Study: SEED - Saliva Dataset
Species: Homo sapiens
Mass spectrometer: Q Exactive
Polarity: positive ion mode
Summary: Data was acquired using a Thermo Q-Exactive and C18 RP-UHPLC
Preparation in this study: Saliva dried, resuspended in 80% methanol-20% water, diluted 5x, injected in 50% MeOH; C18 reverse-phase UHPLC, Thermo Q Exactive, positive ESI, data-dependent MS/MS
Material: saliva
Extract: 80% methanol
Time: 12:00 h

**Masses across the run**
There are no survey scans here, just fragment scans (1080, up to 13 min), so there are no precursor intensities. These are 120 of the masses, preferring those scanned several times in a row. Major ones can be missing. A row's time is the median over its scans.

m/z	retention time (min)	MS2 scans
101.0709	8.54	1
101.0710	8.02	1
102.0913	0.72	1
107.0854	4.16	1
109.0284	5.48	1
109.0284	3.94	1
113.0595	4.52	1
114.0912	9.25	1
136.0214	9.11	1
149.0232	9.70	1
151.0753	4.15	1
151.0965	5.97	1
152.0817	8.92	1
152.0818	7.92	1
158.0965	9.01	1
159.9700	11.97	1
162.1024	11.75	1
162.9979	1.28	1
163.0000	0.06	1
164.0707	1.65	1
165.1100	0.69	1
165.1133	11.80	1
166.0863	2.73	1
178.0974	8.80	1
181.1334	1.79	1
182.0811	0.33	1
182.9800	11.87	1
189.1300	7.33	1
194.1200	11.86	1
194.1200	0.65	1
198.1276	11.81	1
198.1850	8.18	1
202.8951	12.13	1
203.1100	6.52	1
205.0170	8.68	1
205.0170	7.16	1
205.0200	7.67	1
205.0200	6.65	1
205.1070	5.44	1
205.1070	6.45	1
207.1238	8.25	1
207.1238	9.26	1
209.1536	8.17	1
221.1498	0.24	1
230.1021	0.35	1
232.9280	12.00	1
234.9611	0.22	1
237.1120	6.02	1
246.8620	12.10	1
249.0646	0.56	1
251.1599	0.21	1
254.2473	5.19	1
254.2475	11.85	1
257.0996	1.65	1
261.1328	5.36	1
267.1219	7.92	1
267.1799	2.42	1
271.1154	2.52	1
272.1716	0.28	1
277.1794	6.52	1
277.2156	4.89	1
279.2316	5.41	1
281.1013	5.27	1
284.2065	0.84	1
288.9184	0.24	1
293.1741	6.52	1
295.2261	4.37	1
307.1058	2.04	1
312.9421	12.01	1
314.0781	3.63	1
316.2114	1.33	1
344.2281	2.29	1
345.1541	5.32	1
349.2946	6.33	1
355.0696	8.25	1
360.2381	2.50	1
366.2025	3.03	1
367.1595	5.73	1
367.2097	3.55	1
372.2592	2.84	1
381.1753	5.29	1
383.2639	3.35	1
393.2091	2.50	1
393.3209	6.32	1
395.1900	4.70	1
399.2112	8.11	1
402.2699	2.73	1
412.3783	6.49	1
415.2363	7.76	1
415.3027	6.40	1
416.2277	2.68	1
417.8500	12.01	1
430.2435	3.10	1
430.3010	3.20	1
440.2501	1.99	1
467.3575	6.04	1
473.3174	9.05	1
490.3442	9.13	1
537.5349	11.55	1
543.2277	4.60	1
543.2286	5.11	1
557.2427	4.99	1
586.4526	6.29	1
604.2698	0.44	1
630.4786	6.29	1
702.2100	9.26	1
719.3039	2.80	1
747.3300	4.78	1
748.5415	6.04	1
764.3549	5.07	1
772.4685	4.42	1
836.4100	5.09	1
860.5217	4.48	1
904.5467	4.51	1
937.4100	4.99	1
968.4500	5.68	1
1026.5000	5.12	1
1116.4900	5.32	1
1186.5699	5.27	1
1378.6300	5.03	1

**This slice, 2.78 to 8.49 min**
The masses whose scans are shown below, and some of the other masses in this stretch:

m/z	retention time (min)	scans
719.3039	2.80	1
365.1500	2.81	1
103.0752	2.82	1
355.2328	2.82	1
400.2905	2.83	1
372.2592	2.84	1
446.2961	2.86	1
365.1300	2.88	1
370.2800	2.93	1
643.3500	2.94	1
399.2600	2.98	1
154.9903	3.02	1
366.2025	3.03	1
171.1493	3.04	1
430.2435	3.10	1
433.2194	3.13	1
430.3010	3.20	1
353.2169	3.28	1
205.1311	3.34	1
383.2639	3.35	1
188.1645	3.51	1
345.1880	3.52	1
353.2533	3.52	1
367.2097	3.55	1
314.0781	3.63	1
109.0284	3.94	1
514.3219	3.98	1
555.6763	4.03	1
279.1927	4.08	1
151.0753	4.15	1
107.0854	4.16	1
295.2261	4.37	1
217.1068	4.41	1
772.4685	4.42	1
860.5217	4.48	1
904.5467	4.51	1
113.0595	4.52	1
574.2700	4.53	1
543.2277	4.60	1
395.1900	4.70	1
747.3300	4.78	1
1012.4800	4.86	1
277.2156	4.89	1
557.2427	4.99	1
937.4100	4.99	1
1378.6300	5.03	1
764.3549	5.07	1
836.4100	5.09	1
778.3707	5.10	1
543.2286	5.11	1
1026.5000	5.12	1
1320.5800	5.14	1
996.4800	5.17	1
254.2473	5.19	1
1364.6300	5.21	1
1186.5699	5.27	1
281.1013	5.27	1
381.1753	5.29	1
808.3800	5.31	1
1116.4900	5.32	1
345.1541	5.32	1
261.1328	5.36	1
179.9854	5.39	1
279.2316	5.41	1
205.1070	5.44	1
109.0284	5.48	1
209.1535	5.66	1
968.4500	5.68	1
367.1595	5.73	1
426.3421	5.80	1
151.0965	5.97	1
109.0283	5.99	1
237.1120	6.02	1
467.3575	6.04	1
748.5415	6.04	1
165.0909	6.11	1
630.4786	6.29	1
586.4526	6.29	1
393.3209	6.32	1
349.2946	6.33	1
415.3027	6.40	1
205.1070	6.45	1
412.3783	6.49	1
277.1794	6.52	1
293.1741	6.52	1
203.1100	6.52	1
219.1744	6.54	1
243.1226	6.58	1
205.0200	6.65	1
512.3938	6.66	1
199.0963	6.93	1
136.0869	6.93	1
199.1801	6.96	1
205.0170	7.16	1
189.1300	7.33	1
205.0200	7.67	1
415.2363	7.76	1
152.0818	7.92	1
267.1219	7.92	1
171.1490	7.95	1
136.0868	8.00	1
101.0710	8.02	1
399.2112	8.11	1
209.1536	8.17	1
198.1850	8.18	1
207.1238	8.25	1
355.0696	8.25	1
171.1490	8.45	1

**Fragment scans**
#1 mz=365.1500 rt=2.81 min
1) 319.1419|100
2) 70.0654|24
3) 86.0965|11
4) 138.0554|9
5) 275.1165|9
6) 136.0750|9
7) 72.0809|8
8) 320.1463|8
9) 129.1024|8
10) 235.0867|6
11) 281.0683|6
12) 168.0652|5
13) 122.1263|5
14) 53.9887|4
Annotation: By mass alone: 168.0652 C8H10NO3+, 138.0554 C7H8NO2+, 129.1024 C6H13N2O+, 86.0965 C5H12N+, 72.0809 C4H10N+, 70.0654 C4H8N+. Possible markers: 70.0654 (proline immonium). No formula scored well. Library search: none.

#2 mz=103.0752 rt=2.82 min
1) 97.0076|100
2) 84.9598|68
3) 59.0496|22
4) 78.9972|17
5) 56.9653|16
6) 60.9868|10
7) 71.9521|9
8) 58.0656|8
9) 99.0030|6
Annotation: Composition C5H11O2+; not identified further. Much of the strong signal is not assigned to this ion.

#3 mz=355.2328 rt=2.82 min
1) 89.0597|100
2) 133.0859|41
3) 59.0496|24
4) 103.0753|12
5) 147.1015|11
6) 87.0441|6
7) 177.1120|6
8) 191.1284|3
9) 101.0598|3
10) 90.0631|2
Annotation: Likely formula C16H34O8 ([M+H]+, ion C16H35O8+). (p = 0.99). Class: Organooxygen compounds.
Peak formulas, by exact mass: 177.1120 C8H17O4+ | 147.1015 C7H15O3+ | 133.0859 C6H13O3+ | 103.0753 C5H11O2+ | 89.0597 C4H9O2+ | 87.0441 C4H7O2+ | 59.0496 C3H7O+
Structure candidates for C16H34O8 [M+H]+, most likely first: COCCOCCOCCOCCOCCOCCOCCOC, p=0.23 | COCCOCCOCCOCCOCCOCCOCCCO, p=0.05 | other, p=0.72

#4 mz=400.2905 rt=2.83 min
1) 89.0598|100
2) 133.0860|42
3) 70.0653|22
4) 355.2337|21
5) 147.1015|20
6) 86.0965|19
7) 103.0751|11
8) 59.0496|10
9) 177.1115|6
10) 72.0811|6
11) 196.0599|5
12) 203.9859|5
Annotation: Tentative composition C18H42NO8+. (p = 0.51).
Peak formulas, by exact mass: 355.2337 C16H35O8+ (C2H7N lost) | 177.1115 C8H17O4+ | 147.1015 C7H15O3+ | 133.0860 C6H13O3+ | 103.0751 C5H11O2+ | 89.0598 C4H9O2+ | 59.0496 C3H7O+

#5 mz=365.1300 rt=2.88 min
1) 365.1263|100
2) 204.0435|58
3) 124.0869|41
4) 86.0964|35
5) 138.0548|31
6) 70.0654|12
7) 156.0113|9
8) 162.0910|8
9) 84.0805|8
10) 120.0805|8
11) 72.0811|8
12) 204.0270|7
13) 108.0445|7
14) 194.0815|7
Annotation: By mass alone: 138.0548 C7H8NO2+, 124.0869 C6H10N3+, 120.0805 C8H10N+, 108.0445 C6H6NO+, 86.0964 C5H12N+, 84.0805 C5H10N+, 72.0811 C4H10N+, 70.0654 C4H8N+. Possible markers: 86.0964 (leucine or isoleucine immonium), 70.0654 (proline immonium). No formula scored well. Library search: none.

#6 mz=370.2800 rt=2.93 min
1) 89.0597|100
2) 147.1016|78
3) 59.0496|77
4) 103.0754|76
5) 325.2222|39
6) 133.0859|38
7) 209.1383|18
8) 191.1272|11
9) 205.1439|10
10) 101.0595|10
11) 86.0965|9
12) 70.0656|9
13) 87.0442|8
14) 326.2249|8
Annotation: Tentative composition C17H40NO7+. (p = 0.64).
Peak formulas, by exact mass: 325.2222 C15H33O7+ (C2H7N lost) | 209.1383 C9H21O5+ | 191.1272 C9H19O4+ | 147.1016 C7H15O3+ | 133.0859 C6H13O3+ | 103.0754 C5H11O2+ | 101.0595 C5H9O2+ | 89.0597 C4H9O2+ | 87.0442 C4H7O2+ | 59.0496 C3H7O+
Structure candidates for C17H36O7 [M+NH4]+, most likely first: CCCCOCCOCCOCCOCCOCCOCCOC, p=0.19 | COCCOCCOCCOCCOCCOCCOC(C)(C)C, p=0.03 | other, p=0.78

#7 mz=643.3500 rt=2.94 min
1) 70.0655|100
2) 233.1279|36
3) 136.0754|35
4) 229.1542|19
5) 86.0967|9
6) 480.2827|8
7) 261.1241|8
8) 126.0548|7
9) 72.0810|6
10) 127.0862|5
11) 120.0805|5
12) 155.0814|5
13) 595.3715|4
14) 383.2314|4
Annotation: By mass alone: 136.0754 C8H10NO+, 126.0548 C6H8NO2+, 86.0967 C5H12N+, 72.0810 C4H10N+, 70.0655 C4H8N+. Possible markers: 136.0754 (tyrosine immonium), 70.0655 (proline immonium). Candidate ion formulas, none certain: C40H48N2NaO4+ 0.11. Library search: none.

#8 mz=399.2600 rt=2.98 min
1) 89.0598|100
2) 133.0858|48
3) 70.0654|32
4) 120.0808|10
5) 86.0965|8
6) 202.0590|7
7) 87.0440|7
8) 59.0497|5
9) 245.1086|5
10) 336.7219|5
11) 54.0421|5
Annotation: Candidate ion formulas, none certain: C19H35N4O5+ 0.72. If right, neutral C19H34N4O5, [M+H]+. Under C19H35N4O5+: fragments: 120.0808 C8H10N+, 87.0440 C4H7O2+, 86.0965 C5H12N+, 70.0654 C4H8N+, 59.0497 C3H7O+. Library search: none.

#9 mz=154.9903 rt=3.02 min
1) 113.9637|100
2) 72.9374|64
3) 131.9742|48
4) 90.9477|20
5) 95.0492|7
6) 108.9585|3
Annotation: Likely inorganic or metal-containing ion. (p = 0.80)

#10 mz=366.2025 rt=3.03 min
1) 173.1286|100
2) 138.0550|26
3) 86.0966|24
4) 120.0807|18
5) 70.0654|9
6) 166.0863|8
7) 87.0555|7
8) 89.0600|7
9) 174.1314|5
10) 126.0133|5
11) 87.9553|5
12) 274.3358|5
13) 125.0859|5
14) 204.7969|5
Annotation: Likely formula C18H27N3O5 ([M+H]+, ion C18H28N3O5+). (p = 0.94). Class: Polypeptides.
Peak formulas, by exact mass: 173.1286 C8H17N2O2+ | 166.0863 C9H12NO2+ | 138.0550 C7H8NO2+ | 120.0807 C8H10N+ | 87.0555 C3H7N2O+ | 86.0966 C5H12N+ | 70.0654 C4H8N+
Structure candidates for C18H27N3O5 [M+H]+, most likely first: Ser-Ile-Phe, CCC(C)C(NC(=O)C(N)CO)C(=O)NC(Cc1ccccc1)C(=O)O, p=0.06 | Ser-Leu-Phe, CC(C)CC(NC(=O)C(N)CO)C(=O)NC(Cc1ccccc1)C(=O)O, p=0.05 | Leu-Ser-Phe, CC(C)CC(N)C(=O)NC(CO)C(=O)NC(Cc1ccccc1)C(=O)O, p=0.05 | other, p=0.84

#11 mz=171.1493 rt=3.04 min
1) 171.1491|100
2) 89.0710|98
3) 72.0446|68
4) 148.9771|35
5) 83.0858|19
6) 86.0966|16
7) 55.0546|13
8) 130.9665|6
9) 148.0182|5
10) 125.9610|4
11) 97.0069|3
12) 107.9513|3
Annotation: Likely formula C9H18N2O ([M+H]+, ion C9H19N2O+). (p = 0.88).
Peak formulas, by exact mass: 171.1491 precursor | 89.0710 C3H9N2O+ (C6H10 lost) | 86.0966 C5H12N+ (C4H7NO lost) | 83.0858 C6H11+ (C3H8N2O lost) | 72.0446 C3H6NO+ (C6H13N lost) | 55.0546 C4H7+
Structure candidates for C9H18N2O [M+H]+, most likely first: 3-Cyclohexyl-1,1-dimethylurea, CN(C)C(=O)NC1CCCCC1, p=0.14 | other, p=0.86

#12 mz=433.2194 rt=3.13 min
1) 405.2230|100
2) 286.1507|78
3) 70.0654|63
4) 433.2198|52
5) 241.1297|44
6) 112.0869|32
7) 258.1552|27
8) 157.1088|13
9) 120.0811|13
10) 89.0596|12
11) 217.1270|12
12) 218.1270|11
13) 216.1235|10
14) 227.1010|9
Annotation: By mass alone: 120.0811 C8H10N+, 112.0869 C5H10N3+, 89.0596 C4H9O2+, 70.0654 C4H8N+. Possible markers: 70.0654 (proline immonium). No formula scored well. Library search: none.

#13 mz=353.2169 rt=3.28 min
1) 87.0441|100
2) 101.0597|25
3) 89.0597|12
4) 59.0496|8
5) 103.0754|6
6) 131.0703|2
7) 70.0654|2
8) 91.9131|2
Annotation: Likely formula C16H32O8 ([M+H]+, ion C16H33O8+). (p = 0.75).
Peak formulas, by exact mass: 103.0754 C5H11O2+ | 101.0597 C5H9O2+ | 89.0597 C4H9O2+ | 87.0441 C4H7O2+ | 59.0496 C3H7O+
Structure candidates for C16H32O8 [M+H]+, most likely first: CCOCCOCCOCCOCCOCCOCCOC(C)=O, p=0.12 | CCOCCOCCOCCOCCOCCOCCC(=O)OC, p=0.06 | 1,4,7,10,13,16,19,22-octaoxacyclotetracosane, C1COCCOCCOCCOCCOCCOCCOCCO1, p=0.06 | CCOC(=O)CCOCCOCCOCCOCCOCCOC, p=0.04 | other, p=0.72

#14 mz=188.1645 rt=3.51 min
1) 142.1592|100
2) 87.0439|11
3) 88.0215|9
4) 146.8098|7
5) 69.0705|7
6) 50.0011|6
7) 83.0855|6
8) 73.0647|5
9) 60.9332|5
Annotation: Tentatively 2-Aminodecanoic acid, CCCCCCCCC(N)C(=O)O (C10H21NO2, [M+H]+). (p = 0.65). Class: Carboxylic acids and derivatives.
Peak formulas, by exact mass: 142.1592 C9H20N+ (CH2O2 lost) | 87.0439 C4H7O2+ | 83.0855 C6H11+ | 73.0647 C4H9O+ | 69.0705 C5H9+
Structure candidates for C10H21NO2 [M+H]+, most likely first: 2-Aminodecanoic acid, CCCCCCCCC(N)C(=O)O, p=0.65 | 2-amino-8-methylnonanoic acid, CC(C)CCCCCC(N)C(=O)O, p=0.03 | other, p=0.32

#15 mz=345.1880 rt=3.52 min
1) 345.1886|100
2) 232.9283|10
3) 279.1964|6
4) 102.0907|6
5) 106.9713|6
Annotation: Composition C15H30NaO7+; not identified further. Another ion of the same compound would help confirm this.

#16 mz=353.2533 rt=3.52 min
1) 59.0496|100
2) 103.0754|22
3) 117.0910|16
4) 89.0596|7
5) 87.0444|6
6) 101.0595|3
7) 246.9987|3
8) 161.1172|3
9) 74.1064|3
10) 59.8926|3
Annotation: [M+H]+ of C17H36O7; a weak lead is CC(O)COC(C)COC(C)COC(C)COC(C)COC(C)O or something close to it. (p = 0.51). Class: Organooxygen compounds.
Peak formulas, by exact mass: 117.0910 C6H13O2+ | 103.0754 C5H11O2+ | 89.0596 C4H9O2+ | 87.0444 C4H7O2+ | 59.0496 C3H7O+
Structure candidates for C17H36O7 [M+H]+, most likely first: CC(O)COC(C)COC(C)COC(C)COC(C)COC(C)O, p=0.08 | CC(O)COC(C)COC(C)COC(C)COC(C)COCCO (in silico), p=0.08 | CC(CO)OCC(C)OCC(C)OCC(C)OCC(C)OCCO (in silico), p=0.05 | other, p=0.79

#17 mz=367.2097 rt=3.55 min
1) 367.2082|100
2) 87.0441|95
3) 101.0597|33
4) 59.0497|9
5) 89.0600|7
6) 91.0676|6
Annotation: Tentative composition C18H32NaO6+. This scan alone may not settle the call. (p = 0.76).
Peak formulas, by exact mass: 367.2082 precursor | 101.0597 C5H9O2+ | 89.0600 C4H9O2+ | 87.0441 C4H7O2+ | 59.0497 C3H7O+

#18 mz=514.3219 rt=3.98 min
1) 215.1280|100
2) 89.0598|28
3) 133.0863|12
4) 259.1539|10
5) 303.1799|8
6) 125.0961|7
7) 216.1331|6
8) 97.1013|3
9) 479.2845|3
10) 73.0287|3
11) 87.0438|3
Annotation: Likely formula C23H44O11 ([M+NH4]+, ion C23H48NO11+). (p = 0.86).
Peak formulas, by exact mass: 259.1539 C13H23O5+ | 215.1280 C11H19O4+ | 133.0863 C6H13O3+ | 125.0961 C8H13O+ | 89.0598 C4H9O2+
Structure candidates for C23H44O11 [M+NH4]+, most likely first: O=C(O)CCCCCCCC(=O)OCCOCCOCCOCCOCCOCCOCCO (in silico), p=0.15 | O=C(CCCCCCCC(=O)OCCOCCOCCOCCO)OCCOCCOCCO (in silico), p=0.07 | other, p=0.78

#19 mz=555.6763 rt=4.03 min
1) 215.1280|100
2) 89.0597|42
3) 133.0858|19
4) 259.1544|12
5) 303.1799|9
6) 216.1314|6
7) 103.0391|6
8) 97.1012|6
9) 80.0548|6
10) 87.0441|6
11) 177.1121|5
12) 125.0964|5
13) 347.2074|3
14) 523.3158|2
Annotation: By mass alone: 133.0858 C6H13O3+, 103.0391 C4H7O3+, 97.1012 C7H13+, 89.0597 C4H9O2+, 87.0441 C4H7O2+. Possible markers: 133.0858 (polyethylene glycol unit), 89.0597 (polyethylene glycol unit). No formula scored well. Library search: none.

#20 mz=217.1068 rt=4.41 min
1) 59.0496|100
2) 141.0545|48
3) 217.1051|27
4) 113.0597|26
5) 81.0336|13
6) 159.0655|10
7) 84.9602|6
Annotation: Composition C10H17O5+; not identified further. This scan alone may not settle the call. (p = 0.91).
Peak formulas, by exact mass: 217.1051 precursor | 159.0655 C7H11O4+ (C3H6O lost) | 141.0545 C7H9O3+ (C3H8O2 lost) | 113.0597 C6H9O2+ | 81.0336 C5H5O+ | 59.0496 C3H7O+

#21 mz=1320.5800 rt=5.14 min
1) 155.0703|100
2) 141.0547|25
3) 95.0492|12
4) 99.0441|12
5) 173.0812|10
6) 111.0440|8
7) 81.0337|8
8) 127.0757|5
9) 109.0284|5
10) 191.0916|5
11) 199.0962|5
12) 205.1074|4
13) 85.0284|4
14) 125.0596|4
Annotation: By mass alone: 155.0703 C8H11O3+, 141.0547 C7H9O3+, 111.0440 C6H7O2+, 99.0441 C5H7O2+, 95.0492 C6H7O+, 81.0337 C5H5O+. No formula scored well. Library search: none.

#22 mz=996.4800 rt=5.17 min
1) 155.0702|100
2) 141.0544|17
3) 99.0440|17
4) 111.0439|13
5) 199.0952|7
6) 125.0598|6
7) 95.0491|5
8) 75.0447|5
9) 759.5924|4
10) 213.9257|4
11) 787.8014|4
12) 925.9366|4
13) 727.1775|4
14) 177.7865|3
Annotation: By mass alone: 155.0702 C8H11O3+, 141.0544 C7H9O3+, 125.0598 C7H9O2+, 111.0439 C6H7O2+, 99.0440 C5H7O2+, 95.0491 C6H7O+. No formula scored well. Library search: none.

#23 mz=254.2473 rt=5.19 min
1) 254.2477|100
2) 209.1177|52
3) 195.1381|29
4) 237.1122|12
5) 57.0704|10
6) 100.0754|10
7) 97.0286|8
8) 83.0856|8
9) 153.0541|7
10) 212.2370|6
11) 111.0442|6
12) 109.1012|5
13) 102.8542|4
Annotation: Tentative composition C16H32NO+. This scan alone may not settle the call.

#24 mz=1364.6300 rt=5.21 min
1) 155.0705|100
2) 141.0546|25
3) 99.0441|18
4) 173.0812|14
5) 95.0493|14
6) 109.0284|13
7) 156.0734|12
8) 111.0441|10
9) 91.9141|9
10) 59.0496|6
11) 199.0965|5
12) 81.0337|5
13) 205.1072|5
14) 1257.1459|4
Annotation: By mass alone: 155.0705 C8H11O3+, 141.0546 C7H9O3+, 111.0441 C6H7O2+, 109.0284 C6H5O2+, 99.0441 C5H7O2+, 95.0493 C6H7O+, 59.0496 C3H7O+. No formula scored well. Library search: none.

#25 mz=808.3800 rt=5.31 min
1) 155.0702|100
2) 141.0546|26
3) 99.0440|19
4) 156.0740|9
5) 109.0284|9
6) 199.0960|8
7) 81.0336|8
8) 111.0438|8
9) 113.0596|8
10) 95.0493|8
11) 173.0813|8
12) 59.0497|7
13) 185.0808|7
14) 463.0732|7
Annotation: By mass alone: 155.0702 C8H11O3+, 141.0546 C7H9O3+, 113.0596 C6H9O2+, 111.0438 C6H7O2+, 109.0284 C6H5O2+, 99.0440 C5H7O2+, 95.0493 C6H7O+, 81.0336 C5H5O+, 59.0497 C3H7O+. No formula scored well. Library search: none.

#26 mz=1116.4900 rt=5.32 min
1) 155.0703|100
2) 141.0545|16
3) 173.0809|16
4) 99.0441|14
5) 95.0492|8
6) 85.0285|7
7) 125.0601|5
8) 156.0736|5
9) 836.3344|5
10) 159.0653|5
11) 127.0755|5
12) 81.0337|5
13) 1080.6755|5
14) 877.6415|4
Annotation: By mass alone: 173.0809 C8H13O4+, 155.0703 C8H11O3+, 141.0545 C7H9O3+, 125.0601 C7H9O2+, 99.0441 C5H7O2+, 95.0492 C6H7O+, 85.0285 C4H5O2+. No formula scored well. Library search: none.

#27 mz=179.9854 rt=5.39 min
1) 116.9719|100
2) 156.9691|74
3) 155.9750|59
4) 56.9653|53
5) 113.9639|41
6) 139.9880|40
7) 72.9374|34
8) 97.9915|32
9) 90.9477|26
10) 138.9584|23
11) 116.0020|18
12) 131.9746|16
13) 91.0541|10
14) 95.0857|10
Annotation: Likely inorganic or metal-containing ion. (p = 0.80)

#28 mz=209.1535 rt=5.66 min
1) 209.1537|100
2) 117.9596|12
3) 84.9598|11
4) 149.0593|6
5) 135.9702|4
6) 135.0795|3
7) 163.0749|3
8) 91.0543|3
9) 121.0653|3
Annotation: Likely inorganic or metal-containing ion. (p = 0.80)

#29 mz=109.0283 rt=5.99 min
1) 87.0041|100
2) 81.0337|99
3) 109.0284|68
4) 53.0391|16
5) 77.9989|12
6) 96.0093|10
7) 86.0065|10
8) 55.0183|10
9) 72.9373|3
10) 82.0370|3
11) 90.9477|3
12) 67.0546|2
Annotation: Composition C6H5O2+; not identified further.

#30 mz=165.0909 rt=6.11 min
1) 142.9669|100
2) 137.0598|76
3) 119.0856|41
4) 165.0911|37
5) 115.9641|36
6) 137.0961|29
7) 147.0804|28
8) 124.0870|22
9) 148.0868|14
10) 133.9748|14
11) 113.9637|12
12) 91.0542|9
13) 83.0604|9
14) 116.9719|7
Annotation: Likely formula C10H12O2 ([M+H]+, ion C10H13O2+).

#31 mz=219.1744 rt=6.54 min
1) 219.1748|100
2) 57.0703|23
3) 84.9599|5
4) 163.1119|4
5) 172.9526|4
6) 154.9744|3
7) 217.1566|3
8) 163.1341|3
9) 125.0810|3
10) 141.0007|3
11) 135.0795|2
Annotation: Likely formula C15H22O ([M+H]+, ion C15H23O+). This scan alone may not settle the call. (p = 0.80).
Peak formulas, by exact mass: 219.1748 precursor | 163.1119 C11H15O+ (C4H8 lost) | 135.0795 C9H11O+ (C6H12 lost) | 57.0703 C4H9+

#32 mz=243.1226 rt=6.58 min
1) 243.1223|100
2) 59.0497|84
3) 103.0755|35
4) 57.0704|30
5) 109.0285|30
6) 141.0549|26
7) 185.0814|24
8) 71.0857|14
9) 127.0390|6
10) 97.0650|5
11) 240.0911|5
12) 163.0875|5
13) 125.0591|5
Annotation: Tentative composition C12H19O5+. (p = 0.51).
Peak formulas, by exact mass: 243.1223 precursor | 185.0814 C9H13O4+ (C3H6O lost) | 141.0549 C7H9O3+ | 127.0390 C6H7O3+ | 125.0591 C7H9O2+ | 109.0285 C6H5O2+ | 103.0755 C5H11O2+ | 97.0650 C6H9O+ | 71.0857 C5H11+ | 59.0497 C3H7O+ | 57.0704 C4H9+

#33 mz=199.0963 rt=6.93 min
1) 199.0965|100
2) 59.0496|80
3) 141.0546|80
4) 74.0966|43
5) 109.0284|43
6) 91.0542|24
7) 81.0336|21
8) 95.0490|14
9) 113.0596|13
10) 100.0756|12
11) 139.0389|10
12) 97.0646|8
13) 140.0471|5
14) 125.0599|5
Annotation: Composition C10H15O4+; not identified further. (p = 0.99).
Peak formulas, by exact mass: 199.0965 precursor | 141.0546 C7H9O3+ (C3H6O lost) | 139.0389 C7H7O3+ (C3H8O lost) | 125.0599 C7H9O2+ (C3H6O2 lost) | 113.0596 C6H9O2+ (C4H6O2 lost) | 109.0284 C6H5O2+ (C4H10O2 lost) | 97.0646 C6H9O+ | 95.0490 C6H7O+ | 91.0542 C7H7+ | 81.0336 C5H5O+ | 59.0496 C3H7O+

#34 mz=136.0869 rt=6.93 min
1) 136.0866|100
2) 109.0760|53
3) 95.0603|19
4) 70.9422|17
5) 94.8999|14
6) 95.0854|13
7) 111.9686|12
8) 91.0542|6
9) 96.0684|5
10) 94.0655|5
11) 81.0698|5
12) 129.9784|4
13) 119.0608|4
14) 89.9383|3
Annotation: Composition C7H10N3+; not identified further. This scan alone may not settle the call. (p = 0.98).
Peak formulas, by exact mass: 136.0866 precursor | 119.0608 C7H7N2+ (NH3 lost) | 109.0760 C6H9N2+ (HCN lost) | 95.0603 C5H7N2+ (C2H3N lost) | 94.0655 C6H8N+ (CH2N2 lost) | 81.0698 C6H9+ (CHN3 lost)

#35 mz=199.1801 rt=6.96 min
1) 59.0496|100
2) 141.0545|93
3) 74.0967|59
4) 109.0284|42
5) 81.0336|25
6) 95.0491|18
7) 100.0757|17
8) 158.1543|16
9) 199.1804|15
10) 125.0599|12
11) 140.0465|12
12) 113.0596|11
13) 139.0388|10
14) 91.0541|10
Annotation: Likely formula C11H22N2O ([M+H]+, ion C11H23N2O+). (p = 0.76). Class: Organic carbonic acids and derivatives.
Peak formulas, by exact mass: 199.1804 precursor | 158.1543 C9H20NO+ (C2H3N lost) | 100.0757 C5H10NO+ (C6H13N lost) | 95.0491 C6H7O+ | 91.0541 C7H7+ | 81.0336 C5H5O+ | 74.0967 C4H12N+ | 59.0496 C3H7O+
Structure candidates for C11H22N2O [M+H]+, most likely first: 3-cyclohexyl-1,1-diethylurea, CCN(CC)C(=O)NC1CCCCC1, p=0.51 | other, p=0.49

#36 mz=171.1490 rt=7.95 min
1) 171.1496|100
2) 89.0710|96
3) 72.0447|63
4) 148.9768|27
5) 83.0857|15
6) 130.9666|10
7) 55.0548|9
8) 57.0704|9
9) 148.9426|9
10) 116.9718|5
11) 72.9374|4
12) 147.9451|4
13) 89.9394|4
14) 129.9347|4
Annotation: Likely formula C9H18N2O ([M+H]+, ion C9H19N2O+). (p = 0.97).
Peak formulas, by exact mass: 171.1496 precursor | 89.0710 C3H9N2O+ (C6H10 lost) | 83.0857 C6H11+ (C3H8N2O lost) | 72.0447 C3H6NO+ (C6H13N lost) | 57.0704 C4H9+ | 55.0548 C4H7+
Structure candidates for C9H18N2O [M+H]+, most likely first: 3-Cyclohexyl-1,1-dimethylurea, CN(C)C(=O)NC1CCCCC1, p=0.46 | other, p=0.54

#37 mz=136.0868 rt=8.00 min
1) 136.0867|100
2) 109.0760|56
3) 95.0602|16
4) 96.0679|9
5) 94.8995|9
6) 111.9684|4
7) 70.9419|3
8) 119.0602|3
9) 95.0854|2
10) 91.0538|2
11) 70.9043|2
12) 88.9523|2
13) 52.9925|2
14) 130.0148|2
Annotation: Composition C7H10N3+; not identified further. (p = 1.00).
Peak formulas, by exact mass: 136.0867 precursor | 119.0602 C7H7N2+ (NH3 lost) | 109.0760 C6H9N2+ (HCN lost) | 95.0602 C5H7N2+ (C2H3N lost)

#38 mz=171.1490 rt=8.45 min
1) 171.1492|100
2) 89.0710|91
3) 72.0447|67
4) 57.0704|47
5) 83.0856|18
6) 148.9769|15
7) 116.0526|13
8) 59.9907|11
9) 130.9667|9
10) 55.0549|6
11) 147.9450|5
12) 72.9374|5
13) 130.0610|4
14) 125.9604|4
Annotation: Likely formula C9H18N2O ([M+H]+, ion C9H19N2O+). (p = 0.91).
Peak formulas, by exact mass: 171.1492 precursor | 89.0710 C3H9N2O+ (C6H10 lost) | 83.0856 C6H11+ (C3H8N2O lost) | 72.0447 C3H6NO+ (C6H13N lost) | 57.0704 C4H9+ | 55.0549 C4H7+
Structure candidates for C9H18N2O [M+H]+, most likely first: 3-Cyclohexyl-1,1-dimethylurea, CN(C)C(=O)NC1CCCCC1, p=0.43 | other, p=0.57

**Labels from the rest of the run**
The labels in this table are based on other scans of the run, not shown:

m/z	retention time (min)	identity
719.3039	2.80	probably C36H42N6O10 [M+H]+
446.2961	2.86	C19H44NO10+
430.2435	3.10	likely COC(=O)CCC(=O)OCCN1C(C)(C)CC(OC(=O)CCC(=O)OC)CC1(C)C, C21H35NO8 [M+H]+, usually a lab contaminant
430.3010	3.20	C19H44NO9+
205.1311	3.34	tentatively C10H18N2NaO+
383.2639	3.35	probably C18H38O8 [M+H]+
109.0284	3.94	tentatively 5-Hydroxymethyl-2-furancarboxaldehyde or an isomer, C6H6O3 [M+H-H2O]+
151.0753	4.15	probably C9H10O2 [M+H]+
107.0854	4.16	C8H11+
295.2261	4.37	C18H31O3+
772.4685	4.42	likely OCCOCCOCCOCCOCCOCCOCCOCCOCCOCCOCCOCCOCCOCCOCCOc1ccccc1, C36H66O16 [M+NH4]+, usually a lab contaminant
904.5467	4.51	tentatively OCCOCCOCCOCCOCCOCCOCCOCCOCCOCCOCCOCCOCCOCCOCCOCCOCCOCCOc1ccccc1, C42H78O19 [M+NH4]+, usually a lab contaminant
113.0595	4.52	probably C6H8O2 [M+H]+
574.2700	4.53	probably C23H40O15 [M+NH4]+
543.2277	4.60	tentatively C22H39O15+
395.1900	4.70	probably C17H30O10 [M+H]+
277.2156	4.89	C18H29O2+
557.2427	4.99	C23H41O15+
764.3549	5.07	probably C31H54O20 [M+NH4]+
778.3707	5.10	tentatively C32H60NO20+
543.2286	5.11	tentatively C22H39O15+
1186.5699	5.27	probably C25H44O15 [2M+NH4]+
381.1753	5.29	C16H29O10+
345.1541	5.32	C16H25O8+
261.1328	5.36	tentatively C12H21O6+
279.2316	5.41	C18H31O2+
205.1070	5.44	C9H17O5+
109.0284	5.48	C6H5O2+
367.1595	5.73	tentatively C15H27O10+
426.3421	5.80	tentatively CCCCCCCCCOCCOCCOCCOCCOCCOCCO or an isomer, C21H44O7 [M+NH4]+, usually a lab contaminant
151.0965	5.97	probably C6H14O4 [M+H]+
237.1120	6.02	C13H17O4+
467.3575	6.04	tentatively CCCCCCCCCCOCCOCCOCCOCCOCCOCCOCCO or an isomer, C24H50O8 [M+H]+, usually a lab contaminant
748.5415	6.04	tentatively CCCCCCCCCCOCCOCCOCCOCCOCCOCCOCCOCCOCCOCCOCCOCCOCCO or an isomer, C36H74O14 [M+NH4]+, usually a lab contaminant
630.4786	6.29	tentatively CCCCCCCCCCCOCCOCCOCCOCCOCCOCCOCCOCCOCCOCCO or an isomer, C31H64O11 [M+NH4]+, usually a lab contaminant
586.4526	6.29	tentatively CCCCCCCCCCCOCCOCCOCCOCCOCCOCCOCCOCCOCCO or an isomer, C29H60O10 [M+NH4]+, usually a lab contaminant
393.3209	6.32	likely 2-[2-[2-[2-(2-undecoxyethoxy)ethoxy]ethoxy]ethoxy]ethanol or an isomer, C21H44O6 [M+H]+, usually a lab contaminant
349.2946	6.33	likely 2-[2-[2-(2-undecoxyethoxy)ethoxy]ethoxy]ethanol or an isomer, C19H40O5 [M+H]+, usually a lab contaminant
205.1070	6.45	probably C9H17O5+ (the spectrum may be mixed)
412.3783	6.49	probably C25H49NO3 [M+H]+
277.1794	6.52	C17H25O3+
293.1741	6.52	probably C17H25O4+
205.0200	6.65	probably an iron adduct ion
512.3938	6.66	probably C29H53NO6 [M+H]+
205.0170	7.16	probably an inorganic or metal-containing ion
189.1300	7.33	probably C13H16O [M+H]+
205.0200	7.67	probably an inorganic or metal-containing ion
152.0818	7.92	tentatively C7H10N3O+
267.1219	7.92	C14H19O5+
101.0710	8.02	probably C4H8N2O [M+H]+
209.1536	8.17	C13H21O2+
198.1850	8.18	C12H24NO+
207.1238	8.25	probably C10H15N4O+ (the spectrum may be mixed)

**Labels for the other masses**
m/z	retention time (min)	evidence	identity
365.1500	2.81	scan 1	unknown
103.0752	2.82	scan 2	probably C5H11O2+ (the spectrum may be mixed)
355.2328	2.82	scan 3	probably C16H34O8 [M+H]+, in a PEG-type series, so probably a contaminant
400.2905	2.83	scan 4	tentatively C18H42NO8+
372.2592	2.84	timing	probably [M+NH4]+ of the molecule that gives 355.2328 (C16H34O8), in a PEG-type series, so probably a contaminant
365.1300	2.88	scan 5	unknown
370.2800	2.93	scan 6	tentatively C17H40NO7+
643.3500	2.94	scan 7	unknown
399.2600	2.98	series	probably an ethoxylated polymer, one of a series with steps of C2H4O
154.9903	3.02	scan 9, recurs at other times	probably an inorganic or metal-containing ion (perhaps background, or a peak's tail)
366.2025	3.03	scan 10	probably C18H27N3O5 [M+H]+
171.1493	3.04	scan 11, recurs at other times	probably C9H18N2O [M+H]+ (perhaps background, or a peak's tail)
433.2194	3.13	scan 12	unknown
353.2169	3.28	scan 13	probably C16H32O8 [M+H]+
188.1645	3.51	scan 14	tentatively 2-Aminodecanoic acid, C10H21NO2 [M+H]+
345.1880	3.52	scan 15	probably C15H30NaO7+
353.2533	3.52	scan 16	tentatively CC(O)COC(C)COC(C)COC(C)COC(C)COC(C)O or an isomer, C17H36O7 [M+H]+, usually a lab contaminant
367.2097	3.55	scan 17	tentatively C18H32NaO6+
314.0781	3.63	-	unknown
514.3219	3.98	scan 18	probably C23H44O11 [M+NH4]+
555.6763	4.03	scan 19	unknown
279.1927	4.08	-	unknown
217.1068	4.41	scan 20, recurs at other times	probably C10H17O5+ (perhaps background, or a peak's tail)
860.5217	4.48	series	probably an ethoxylated polymer, one of a series with steps of C2H4O
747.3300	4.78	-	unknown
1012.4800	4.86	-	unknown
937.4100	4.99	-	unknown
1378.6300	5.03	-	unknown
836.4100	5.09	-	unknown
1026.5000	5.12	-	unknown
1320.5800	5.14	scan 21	unknown
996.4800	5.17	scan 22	unknown
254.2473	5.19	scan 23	tentatively C16H32NO+
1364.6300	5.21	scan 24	unknown
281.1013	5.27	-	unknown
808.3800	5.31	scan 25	unknown
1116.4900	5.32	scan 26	unknown
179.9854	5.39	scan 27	probably an inorganic or metal-containing ion
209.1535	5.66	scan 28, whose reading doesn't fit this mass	unknown
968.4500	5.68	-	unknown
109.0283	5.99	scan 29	probably C6H5O2+
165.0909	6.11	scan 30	probably C10H12O2 [M+H]+
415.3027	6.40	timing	probably [M+Na]+ of the molecule that gives 393.3209 (C21H44O6), usually a lab contaminant
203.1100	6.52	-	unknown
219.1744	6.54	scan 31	probably C15H22O [M+H]+
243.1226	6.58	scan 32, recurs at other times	tentatively C12H19O5+ (perhaps background, or a peak's tail)
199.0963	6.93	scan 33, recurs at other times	C10H15O4+ (perhaps background, or a peak's tail)
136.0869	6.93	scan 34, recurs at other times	probably C7H10N3+ (perhaps background, or a peak's tail)
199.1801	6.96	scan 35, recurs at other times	probably C11H22N2O [M+H]+ (perhaps background, or a peak's tail)
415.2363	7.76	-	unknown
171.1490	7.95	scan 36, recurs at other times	probably C9H18N2O [M+H]+ (perhaps background, or a peak's tail)
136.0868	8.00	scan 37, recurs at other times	C7H10N3+ (perhaps background, or a peak's tail)
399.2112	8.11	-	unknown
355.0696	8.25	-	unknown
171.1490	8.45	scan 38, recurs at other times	probably C9H18N2O [M+H]+ (perhaps background, or a peak's tail)

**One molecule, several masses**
- At 2.82 min, 2 masses probably come from one molecule, C16H34O8, in a PEG-type series, so probably a contaminant: 355.2328 [M+H]+ and 372.2592 [M+NH4]+.
- At 6.32 min, 2 masses probably come from one molecule, likely 2-[2-[2-[2-(2-undecoxyethoxy)ethoxy]ethoxy]ethoxy]ethanol or an isomer (C21H44O6), usually a lab contaminant: 393.3209 [M+H]+ and 415.3027 [M+Na]+.